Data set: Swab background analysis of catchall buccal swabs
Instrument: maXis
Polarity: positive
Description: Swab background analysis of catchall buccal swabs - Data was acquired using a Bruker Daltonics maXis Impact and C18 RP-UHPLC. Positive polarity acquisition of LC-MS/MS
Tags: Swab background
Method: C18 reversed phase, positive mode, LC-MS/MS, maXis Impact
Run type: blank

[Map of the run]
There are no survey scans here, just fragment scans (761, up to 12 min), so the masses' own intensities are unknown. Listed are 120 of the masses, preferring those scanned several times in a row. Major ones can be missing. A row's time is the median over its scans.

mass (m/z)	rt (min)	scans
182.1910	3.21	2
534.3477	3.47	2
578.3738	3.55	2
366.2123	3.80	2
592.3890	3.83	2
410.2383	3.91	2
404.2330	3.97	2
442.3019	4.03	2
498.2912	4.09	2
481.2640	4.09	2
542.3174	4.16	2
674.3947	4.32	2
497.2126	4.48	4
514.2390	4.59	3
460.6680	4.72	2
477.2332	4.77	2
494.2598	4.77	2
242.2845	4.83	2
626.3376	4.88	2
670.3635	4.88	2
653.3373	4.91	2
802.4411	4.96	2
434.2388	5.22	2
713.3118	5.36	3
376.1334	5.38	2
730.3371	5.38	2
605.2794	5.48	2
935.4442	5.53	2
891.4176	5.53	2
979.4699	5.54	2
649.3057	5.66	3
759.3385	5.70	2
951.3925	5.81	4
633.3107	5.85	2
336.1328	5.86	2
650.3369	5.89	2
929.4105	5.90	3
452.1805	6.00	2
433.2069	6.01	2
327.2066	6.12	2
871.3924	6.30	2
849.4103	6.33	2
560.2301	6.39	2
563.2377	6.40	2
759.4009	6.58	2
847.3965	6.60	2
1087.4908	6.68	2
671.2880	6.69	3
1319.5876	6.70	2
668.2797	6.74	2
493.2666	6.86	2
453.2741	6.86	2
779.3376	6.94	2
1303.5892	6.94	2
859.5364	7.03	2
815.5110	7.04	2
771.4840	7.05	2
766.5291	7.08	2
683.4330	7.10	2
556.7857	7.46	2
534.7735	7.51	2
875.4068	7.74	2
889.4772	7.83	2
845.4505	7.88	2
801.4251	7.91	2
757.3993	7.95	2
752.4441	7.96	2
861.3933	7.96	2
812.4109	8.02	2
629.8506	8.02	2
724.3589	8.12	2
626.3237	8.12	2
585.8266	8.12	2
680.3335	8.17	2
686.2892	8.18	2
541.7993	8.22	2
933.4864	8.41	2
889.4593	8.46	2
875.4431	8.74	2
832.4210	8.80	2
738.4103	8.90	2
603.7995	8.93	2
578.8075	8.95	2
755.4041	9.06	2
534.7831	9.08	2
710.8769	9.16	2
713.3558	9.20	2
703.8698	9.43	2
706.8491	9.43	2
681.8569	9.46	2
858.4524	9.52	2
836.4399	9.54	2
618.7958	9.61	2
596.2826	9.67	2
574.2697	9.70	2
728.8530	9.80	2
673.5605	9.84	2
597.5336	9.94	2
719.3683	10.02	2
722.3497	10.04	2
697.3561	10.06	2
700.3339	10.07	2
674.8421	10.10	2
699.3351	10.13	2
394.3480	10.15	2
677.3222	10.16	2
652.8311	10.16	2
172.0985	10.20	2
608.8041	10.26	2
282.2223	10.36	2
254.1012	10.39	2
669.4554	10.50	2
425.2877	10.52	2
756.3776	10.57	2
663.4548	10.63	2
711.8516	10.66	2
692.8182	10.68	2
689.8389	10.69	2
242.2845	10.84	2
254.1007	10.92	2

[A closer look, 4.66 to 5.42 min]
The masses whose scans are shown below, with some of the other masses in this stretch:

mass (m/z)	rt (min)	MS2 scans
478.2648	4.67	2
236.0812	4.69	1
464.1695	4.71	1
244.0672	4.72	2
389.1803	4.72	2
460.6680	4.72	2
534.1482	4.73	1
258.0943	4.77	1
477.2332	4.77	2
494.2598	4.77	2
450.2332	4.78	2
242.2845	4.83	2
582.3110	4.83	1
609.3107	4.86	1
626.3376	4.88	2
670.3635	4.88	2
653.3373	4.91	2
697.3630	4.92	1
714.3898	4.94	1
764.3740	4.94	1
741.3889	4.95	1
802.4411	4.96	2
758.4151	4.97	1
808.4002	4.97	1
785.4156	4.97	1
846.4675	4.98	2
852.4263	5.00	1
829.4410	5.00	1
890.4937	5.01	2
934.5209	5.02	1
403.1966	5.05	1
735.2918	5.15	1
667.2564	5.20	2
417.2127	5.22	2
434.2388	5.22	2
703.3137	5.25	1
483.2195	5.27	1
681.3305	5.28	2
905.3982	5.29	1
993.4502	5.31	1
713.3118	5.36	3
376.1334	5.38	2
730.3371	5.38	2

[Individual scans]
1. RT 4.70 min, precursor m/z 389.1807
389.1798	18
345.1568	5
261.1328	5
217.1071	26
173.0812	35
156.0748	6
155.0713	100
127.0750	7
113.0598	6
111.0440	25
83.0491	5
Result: Ion formula probably C18H29O9+. Possibly formed in the source. Estimated probability 0.85.
Annotated peaks:
83.0491 C5H7O+
111.0440 C6H7O2+
113.0598 C6H9O2+
127.0750 C7H11O2+
155.0713 C8H11O3+
173.0812 C8H13O4+
217.1071 C10H17O5+
261.1328 C12H21O6+
345.1568 C16H25O8+
389.1798 precursor

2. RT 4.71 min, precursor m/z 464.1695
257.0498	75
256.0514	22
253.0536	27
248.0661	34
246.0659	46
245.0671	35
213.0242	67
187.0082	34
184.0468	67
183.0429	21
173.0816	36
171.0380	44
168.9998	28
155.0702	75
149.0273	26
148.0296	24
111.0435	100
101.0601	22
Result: Formula candidates: C19H31NO10P+ 0.20. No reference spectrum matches.

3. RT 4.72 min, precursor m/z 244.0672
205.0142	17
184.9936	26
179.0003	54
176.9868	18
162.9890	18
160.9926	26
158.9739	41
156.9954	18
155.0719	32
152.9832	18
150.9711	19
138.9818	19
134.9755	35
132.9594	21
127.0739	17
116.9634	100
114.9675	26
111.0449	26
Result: Losses from the precursor: C3H9N to 184.9936. Formula: undetermined. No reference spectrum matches.

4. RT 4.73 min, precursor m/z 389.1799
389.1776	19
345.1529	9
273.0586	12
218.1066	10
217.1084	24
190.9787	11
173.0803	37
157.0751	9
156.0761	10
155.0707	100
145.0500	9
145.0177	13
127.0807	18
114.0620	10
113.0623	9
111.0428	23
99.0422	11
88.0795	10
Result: Ion formula probably C18H29O9+. Possibly formed in the source. Estimated probability 0.78.
Annotated peaks:
111.0428 C6H7O2+
145.0500 C6H9O4+
155.0707 C8H11O3+
173.0803 C8H13O4+
217.1084 C10H17O5+
273.0586 C11H13O8+
345.1529 C16H25O8+
389.1776 precursor

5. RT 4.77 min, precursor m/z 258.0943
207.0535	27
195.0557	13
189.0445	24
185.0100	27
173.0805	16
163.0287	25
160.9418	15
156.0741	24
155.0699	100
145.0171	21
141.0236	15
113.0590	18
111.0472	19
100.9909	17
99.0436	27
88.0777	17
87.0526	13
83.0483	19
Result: Low-mass fragments fit 88.0777 C4H10NO+. Formula candidates: C11H16NO6+ 0.10. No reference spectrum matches.

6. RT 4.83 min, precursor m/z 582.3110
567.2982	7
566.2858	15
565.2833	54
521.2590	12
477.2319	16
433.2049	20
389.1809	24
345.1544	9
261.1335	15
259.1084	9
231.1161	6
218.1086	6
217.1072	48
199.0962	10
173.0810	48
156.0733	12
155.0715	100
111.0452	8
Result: Ion formula probably C26H48NO13+. Estimated probability 0.54.
Annotated peaks:
111.0452 C6H7O2+
155.0715 C8H11O3+
173.0810 C8H13O4+
199.0962 C10H15O4+
217.1072 C10H17O5+
231.1161 C18H15+
261.1335 C12H21O6+
345.1544 C16H25O8+
389.1809 C18H29O9+
433.2049 C20H33O10+
477.2319 C22H37O11+
521.2590 C24H41O12+
565.2833 C26H45O13+

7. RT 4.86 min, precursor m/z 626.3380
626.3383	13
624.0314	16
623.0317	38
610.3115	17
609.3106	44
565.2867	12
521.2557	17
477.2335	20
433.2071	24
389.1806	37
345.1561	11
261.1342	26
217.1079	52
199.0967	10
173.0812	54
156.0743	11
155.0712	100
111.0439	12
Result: C28H52NO14+; most likely C28H48O14 as [M+NH4]+. No structure assigned. Estimated probability 0.91. Class: Carboxylic acids and derivatives.
Annotated peaks:
111.0439 C6H7O2+
155.0712 C8H11O3+
173.0812 C8H13O4+
199.0967 C10H15O4+
217.1079 C10H17O5+
261.1342 C12H21O6+
345.1561 C16H25O8+
389.1806 C18H29O9+
433.2071 C20H33O10+
477.2335 C22H37O11+
521.2557 C24H41O12+
565.2867 C26H45O13+
609.3106 C28H49O14+
626.3383 precursor

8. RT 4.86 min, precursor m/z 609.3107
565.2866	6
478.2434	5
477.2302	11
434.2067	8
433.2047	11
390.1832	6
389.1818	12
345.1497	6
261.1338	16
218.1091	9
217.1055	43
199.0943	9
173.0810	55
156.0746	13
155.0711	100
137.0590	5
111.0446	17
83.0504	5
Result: Comes out with scan 7, and together they fit one molecule, C28H48O14, as [M+NH4]+ there and [M+H]+ here. So this ion is probably C28H49O14+.
Annotated peaks:
83.0504 C5H7O+
111.0446 C6H7O2+
137.0590 C8H9O2+
155.0711 C8H11O3+
173.0810 C8H13O4+
217.1055 C10H17O5+
261.1338 C12H21O6+
389.1818 C18H29O9+
433.2047 C20H33O10+
477.2302 C22H37O11+
565.2866 C26H45O13+

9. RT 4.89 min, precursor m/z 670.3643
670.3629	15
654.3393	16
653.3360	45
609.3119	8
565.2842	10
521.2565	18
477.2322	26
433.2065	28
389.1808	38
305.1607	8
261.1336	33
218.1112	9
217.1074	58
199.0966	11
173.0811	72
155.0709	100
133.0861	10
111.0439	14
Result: C30H56NO15+; most likely C30H52O15 as [M+NH4]+. No structure assigned. Estimated probability 0.92. Class: Carboxylic acids and derivatives.
Annotated peaks:
111.0439 C6H7O2+
133.0861 C6H13O3+
155.0709 C8H11O3+
173.0811 C8H13O4+
199.0966 C10H15O4+
217.1074 C10H17O5+
261.1336 C12H21O6+
305.1607 C14H25O7+
389.1808 C18H29O9+
433.2065 C20H33O10+
477.2322 C22H37O11+
521.2565 C24H41O12+
565.2842 C26H45O13+
609.3119 C28H49O14+
653.3360 C30H53O15+
670.3629 precursor

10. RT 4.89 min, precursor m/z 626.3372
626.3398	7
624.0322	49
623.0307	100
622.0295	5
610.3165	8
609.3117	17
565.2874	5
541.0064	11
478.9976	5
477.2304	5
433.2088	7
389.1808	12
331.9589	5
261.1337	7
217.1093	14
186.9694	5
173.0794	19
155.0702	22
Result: Composition C28H52NO14+; not identified further. This scan alone may not settle the call. Some main peaks are unassigned, so the spectrum may be mixed.

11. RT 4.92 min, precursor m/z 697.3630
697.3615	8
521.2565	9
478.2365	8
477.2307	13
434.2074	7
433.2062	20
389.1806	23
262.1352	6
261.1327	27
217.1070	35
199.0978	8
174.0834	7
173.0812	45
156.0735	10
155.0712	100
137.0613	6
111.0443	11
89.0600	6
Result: Ion formula probably C32H57O16+. This ion alone may not settle the call. Estimated probability 0.86.
Annotated peaks:
89.0600 C4H9O2+
111.0443 C6H7O2+
137.0613 C8H9O2+
155.0712 C8H11O3+
173.0812 C8H13O4+
199.0978 C10H15O4+
217.1070 C10H17O5+
261.1327 C12H21O6+
389.1806 C18H29O9+
433.2062 C20H33O10+
477.2307 C22H37O11+
521.2565 C24H41O12+
697.3615 precursor

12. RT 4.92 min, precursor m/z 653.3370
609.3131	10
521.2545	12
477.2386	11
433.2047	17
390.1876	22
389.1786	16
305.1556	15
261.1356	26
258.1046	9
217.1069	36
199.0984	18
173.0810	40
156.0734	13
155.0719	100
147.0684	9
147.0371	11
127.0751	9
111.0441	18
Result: Appears at about the same time as scan 9, and the two masses fit one molecule, C30H52O15, as [M+NH4]+ there and [M+H]+ here. So this ion is probably C30H53O15+.
Annotated peaks:
111.0441 C6H7O2+
127.0751 C7H11O2+
155.0719 C8H11O3+
173.0810 C8H13O4+
199.0984 C10H15O4+
217.1069 C10H17O5+
261.1356 C12H21O6+
305.1556 C21H21O2+
389.1786 C18H29O9+
433.2047 C20H33O10+
477.2386 C22H37O11+
521.2545 C24H41O12+
609.3131 C28H49O14+

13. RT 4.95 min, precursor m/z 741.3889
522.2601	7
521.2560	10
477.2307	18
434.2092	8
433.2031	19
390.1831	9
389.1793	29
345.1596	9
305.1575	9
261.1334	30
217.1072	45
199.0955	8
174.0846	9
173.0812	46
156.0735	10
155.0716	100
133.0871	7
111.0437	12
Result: Formula: undetermined. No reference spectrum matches.

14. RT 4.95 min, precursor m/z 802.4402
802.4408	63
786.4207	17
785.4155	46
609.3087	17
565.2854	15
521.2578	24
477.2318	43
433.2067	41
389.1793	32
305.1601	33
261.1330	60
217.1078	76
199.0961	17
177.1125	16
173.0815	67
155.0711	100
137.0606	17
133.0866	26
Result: C36H68NO18+; most likely C36H64O18 as [M+NH4]+. No structure assigned. Estimated probability 0.79.
Annotated peaks:
133.0866 C6H13O3+
137.0606 C8H9O2+
155.0711 C8H11O3+
173.0815 C8H13O4+
177.1125 C8H17O4+
199.0961 C10H15O4+
217.1078 C10H17O5+
261.1330 C12H21O6+
305.1601 C14H25O7+
477.2318 C22H37O11+
521.2578 C24H41O12+
565.2854 C26H45O13+
609.3087 C28H49O14+
785.4155 C36H65O18+
802.4408 precursor

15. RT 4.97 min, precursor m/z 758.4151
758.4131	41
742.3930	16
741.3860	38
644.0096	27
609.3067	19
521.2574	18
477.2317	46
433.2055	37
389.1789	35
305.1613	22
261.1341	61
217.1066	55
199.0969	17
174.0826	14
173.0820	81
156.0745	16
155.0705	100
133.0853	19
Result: Ion formula probably C34H64NO17+. Estimated probability 0.60.
Annotated peaks:
133.0853 C6H13O3+
155.0705 C8H11O3+
173.0820 C8H13O4+
199.0969 C10H15O4+
217.1066 C10H17O5+
261.1341 C12H21O6+
305.1613 C14H25O7+
433.2055 C20H33O10+
477.2317 C22H37O11+
521.2574 C24H41O12+
609.3067 C28H49O14+
741.3860 C34H61O17+
742.3930 C33H60NO17+
758.4131 precursor

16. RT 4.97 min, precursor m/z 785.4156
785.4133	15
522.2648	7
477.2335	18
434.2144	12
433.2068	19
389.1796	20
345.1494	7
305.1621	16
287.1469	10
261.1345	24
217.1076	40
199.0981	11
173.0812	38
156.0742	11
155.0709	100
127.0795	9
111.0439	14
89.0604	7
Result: Appears at about the same time as scan 14, and together they fit one molecule, C36H64O18, as [M+NH4]+ there and [M+H]+ here. So this ion is probably C36H65O18+.
Annotated peaks:
89.0604 C4H9O2+
111.0439 C6H7O2+
155.0709 C8H11O3+
173.0812 C8H13O4+
199.0981 C10H15O4+
217.1076 C10H17O5+
261.1345 C12H21O6+
305.1621 C14H25O7+
345.1494 C23H21O3+
433.2068 C20H33O10+
477.2335 C22H37O11+
785.4133 precursor

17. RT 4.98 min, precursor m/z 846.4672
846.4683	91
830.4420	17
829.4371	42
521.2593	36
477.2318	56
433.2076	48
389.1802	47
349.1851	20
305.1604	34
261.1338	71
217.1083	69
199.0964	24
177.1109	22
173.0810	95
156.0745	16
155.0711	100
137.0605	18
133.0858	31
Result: Ion formula probably C38H72NO19+. Estimated probability 0.53.
Annotated peaks:
133.0858 C6H13O3+
137.0605 C8H9O2+
155.0711 C8H11O3+
173.0810 C8H13O4+
177.1109 C8H17O4+
199.0964 C10H15O4+
217.1083 C10H17O5+
261.1338 C12H21O6+
305.1604 C14H25O7+
349.1851 C16H29O8+
389.1802 C18H29O9+
433.2076 C20H33O10+
477.2318 C22H37O11+
521.2593 C24H41O12+
829.4371 C38H69O19+
846.4683 precursor

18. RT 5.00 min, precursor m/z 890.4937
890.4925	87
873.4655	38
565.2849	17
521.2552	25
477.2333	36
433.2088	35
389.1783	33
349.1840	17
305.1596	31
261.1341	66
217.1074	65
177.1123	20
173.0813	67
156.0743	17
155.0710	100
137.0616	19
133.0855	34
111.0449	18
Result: Ion formula probably C40H76NO20+. Estimated probability 0.85.
Annotated peaks:
111.0449 C6H7O2+
133.0855 C6H13O3+
137.0616 C8H9O2+
155.0710 C8H11O3+
173.0813 C8H13O4+
177.1123 C8H17O4+
217.1074 C10H17O5+
261.1341 C12H21O6+
305.1596 C14H25O7+
433.2088 C20H33O10+
521.2552 C24H41O12+
565.2849 C26H45O13+
873.4655 C40H73O20+
890.4925 precursor

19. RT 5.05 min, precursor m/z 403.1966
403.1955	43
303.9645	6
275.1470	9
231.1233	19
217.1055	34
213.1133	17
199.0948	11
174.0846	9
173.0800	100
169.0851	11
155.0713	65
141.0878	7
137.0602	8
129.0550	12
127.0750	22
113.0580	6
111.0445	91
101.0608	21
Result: Formula candidates: C19H31O9+ 0.62. If right, neutral C19H30O9, [M+H]+. Under C19H31O9+: peaks explained: 275.1470 C13H23O6+, 231.1233 C11H19O5+, 217.1055 C10H17O5+, 213.1133 C11H17O4+, 199.0948 C10H15O4+, 173.0800 C8H13O4+, 169.0851 C9H13O3+, 155.0713 C8H11O3+, 137.0602 C8H9O2+, 129.0550 C6H9O3+, 127.0750 C7H11O2+, 113.0580 C6H9O2+, 111.0445 C6H7O2+, 101.0608 C5H9O2+. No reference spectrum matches.

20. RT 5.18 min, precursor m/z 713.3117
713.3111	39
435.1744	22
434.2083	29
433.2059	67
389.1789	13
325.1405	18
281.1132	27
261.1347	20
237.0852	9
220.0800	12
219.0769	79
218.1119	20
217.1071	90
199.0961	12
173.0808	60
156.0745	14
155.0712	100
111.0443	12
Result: Formula: undetermined. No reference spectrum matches.

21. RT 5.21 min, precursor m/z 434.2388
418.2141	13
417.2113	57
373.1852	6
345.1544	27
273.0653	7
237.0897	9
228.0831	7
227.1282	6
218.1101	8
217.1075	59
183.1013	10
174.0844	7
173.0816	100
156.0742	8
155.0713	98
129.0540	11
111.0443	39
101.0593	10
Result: C20H36NO9+; most likely C20H32O9 as [M+NH4]+. No structure assigned. Estimated probability 0.97.
Ranked candidates for C20H32O9 [M+NH4]+:
0.15 O=C1CCCCC(=O)OCCOCCOC(=O)CCCCC(=O)OCCCCO1 (in silico)
0.85 something else
Annotated peaks:
101.0593 C5H9O2+
111.0443 C6H7O2+
129.0540 C6H9O3+
155.0713 C8H11O3+
173.0816 C8H13O4+
183.1013 C10H15O3+
217.1075 C10H17O5+
227.1282 C12H19O4+
228.0831 C17H10N+
237.0897 C16H13O2+
345.1544 C16H25O8+
373.1852 C18H29O8+
417.2113 C20H33O9+

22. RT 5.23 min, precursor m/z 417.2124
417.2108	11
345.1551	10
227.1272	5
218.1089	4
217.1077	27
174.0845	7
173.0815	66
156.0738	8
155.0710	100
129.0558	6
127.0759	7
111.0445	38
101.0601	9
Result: Comes out with scan 21, and the two masses fit one molecule, C20H32O9, as [M+NH4]+ there and [M+H]+ here. The ion is then C20H33O9+.
Ranked candidates for C20H32O9 [M+H]+:
0.12 O=C1CCCCC(=O)OCCOCCOC(=O)CCCCC(=O)OCCCCO1 (in silico)
0.03 CC1CCOC(=O)CCCCC(=O)OCCOCCOC(=O)CCCCC(=O)O1 (in silico)
0.85 something else
Annotated peaks:
101.0601 C5H9O2+
111.0445 C6H7O2+
127.0759 C7H11O2+
129.0558 C6H9O3+
155.0710 C8H11O3+
173.0815 C8H13O4+
217.1077 C10H17O5+
227.1272 C12H19O4+
345.1551 C16H25O8+
417.2108 precursor

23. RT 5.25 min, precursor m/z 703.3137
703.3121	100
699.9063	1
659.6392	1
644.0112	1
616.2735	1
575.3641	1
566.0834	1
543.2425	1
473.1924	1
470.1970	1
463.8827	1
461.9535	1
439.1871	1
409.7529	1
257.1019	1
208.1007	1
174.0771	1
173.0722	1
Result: Composition C31H52NaO16+; not identified further. This ion alone may not settle the call.

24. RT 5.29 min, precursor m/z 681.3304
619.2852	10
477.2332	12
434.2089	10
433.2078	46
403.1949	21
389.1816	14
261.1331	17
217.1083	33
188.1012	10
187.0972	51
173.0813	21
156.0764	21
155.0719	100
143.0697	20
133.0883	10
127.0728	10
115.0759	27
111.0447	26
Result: C31H53O16+; most likely C31H52O16 as [M+H]+. No structure assigned. Estimated probability 0.88.
Annotated peaks:
111.0447 C6H7O2+
115.0759 C6H11O2+
143.0697 C7H11O3+
155.0719 C8H11O3+
173.0813 C8H13O4+
187.0972 C9H15O4+
217.1083 C10H17O5+
261.1331 C12H21O6+
389.1816 C18H29O9+
403.1949 C19H31O9+
433.2078 C20H33O10+
477.2332 C22H37O11+

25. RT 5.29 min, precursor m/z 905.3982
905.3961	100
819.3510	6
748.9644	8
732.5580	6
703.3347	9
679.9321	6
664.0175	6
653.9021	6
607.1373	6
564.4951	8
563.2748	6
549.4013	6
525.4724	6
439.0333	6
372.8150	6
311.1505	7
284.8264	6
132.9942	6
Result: Ion formula probably C40H66NaO21+. This ion alone may not settle the call.

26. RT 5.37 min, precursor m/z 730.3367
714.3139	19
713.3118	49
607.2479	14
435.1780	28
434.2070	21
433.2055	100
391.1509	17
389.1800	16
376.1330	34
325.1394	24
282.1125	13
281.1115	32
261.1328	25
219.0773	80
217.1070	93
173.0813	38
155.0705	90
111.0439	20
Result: Losses from the precursor: NH3 to 713.3118. Formula candidates: C40H48N3O10+ 0.45; C33H52N3O15+ 0.14. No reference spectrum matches.

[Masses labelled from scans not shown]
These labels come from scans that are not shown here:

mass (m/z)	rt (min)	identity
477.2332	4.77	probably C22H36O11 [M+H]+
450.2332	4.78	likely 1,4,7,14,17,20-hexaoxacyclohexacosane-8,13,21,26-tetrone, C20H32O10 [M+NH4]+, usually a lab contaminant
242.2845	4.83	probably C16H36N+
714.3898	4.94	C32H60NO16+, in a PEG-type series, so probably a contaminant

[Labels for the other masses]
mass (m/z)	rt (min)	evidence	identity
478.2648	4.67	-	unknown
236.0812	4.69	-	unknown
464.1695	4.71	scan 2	unknown
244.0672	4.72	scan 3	unknown
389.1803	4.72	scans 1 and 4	tentatively C18H29O9+
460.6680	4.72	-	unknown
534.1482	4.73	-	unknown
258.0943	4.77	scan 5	unknown
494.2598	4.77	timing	probably [M+NH4]+ of the molecule that gives 477.2332 (C22H36O11)
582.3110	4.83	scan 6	tentatively C26H48NO13+, in a PEG-type series, so probably a contaminant
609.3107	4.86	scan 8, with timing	probably [M+H]+ of the molecule that gives 626.3376 (C28H48O14), in a PEG-type series, so probably a contaminant
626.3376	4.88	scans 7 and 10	probably C28H48O14 [M+NH4]+, in a PEG-type series, so probably a contaminant
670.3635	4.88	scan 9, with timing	probably [M+NH4]+ of the molecule that gives 653.3373 (C30H52O15), in a PEG-type series, so probably a contaminant
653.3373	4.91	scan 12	probably C30H52O15 [M+H]+, in a PEG-type series, so probably a contaminant
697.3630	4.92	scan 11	tentatively C32H57O16+, in a PEG-type series, so probably a contaminant
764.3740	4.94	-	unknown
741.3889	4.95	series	probably an ethoxylated polymer, in a series 44.026 Da apart in neutral mass
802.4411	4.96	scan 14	probably C36H64O18 [M+NH4]+, in a PEG-type series, so probably a contaminant
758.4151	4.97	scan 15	tentatively C34H64NO17+, in a PEG-type series, so probably a contaminant
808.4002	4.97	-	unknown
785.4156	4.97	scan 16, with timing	probably [M+H]+ of the molecule that gives 802.4411 (C36H64O18), in a PEG-type series, so probably a contaminant
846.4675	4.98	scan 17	tentatively C38H72NO19+, in a PEG-type series, so probably a contaminant
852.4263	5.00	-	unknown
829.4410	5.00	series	probably an ethoxylated polymer, in a series 44.026 Da apart in neutral mass
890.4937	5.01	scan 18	tentatively C40H76NO20+, in a PEG-type series, so probably a contaminant
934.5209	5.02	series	probably an ethoxylated polymer, in a series 44.026 Da apart in neutral mass
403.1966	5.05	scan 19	unknown
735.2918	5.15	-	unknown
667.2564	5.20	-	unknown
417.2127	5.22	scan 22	probably C20H32O9 [M+H]+
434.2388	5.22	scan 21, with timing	probably [M+NH4]+ of the molecule that gives 417.2127 (C20H32O9)
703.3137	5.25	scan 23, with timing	probably [M+Na]+ of the molecule that gives 681.3305 (C31H52O16)
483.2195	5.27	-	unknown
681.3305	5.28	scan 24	probably C31H52O16 [M+H]+
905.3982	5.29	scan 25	tentatively C40H66NaO21+
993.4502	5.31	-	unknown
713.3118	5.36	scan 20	unknown
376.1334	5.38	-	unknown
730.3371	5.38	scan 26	unknown

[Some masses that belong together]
- At 4.77 min, 2 masses probably come from one molecule, C22H36O11: 477.2332 [M+H]+ and 494.2598 [M+NH4]+.
- At 4.88 min, 2 masses probably come from one molecule, C28H48O14, in a PEG-type series, so probably a contaminant: 626.3376 [M+NH4]+ and 609.3107 [M+H]+.
- At 4.91 min, 2 masses probably come from one molecule, C30H52O15, in a PEG-type series, so probably a contaminant: 653.3373 [M+H]+ and 670.3635 [M+NH4]+.
- At 4.96 min, 2 masses probably come from one molecule, C36H64O18, in a PEG-type series, so probably a contaminant: 802.4411 [M+NH4]+ and 785.4156 [M+H]+.
- At 5.22 min, 2 masses probably come from one molecule, C20H32O9: 417.2127 [M+H]+ and 434.2388 [M+NH4]+.
- At 5.28 min, 2 masses probably come from one molecule, C31H52O16: 681.3305 [M+H]+ and 703.3137 [M+Na]+.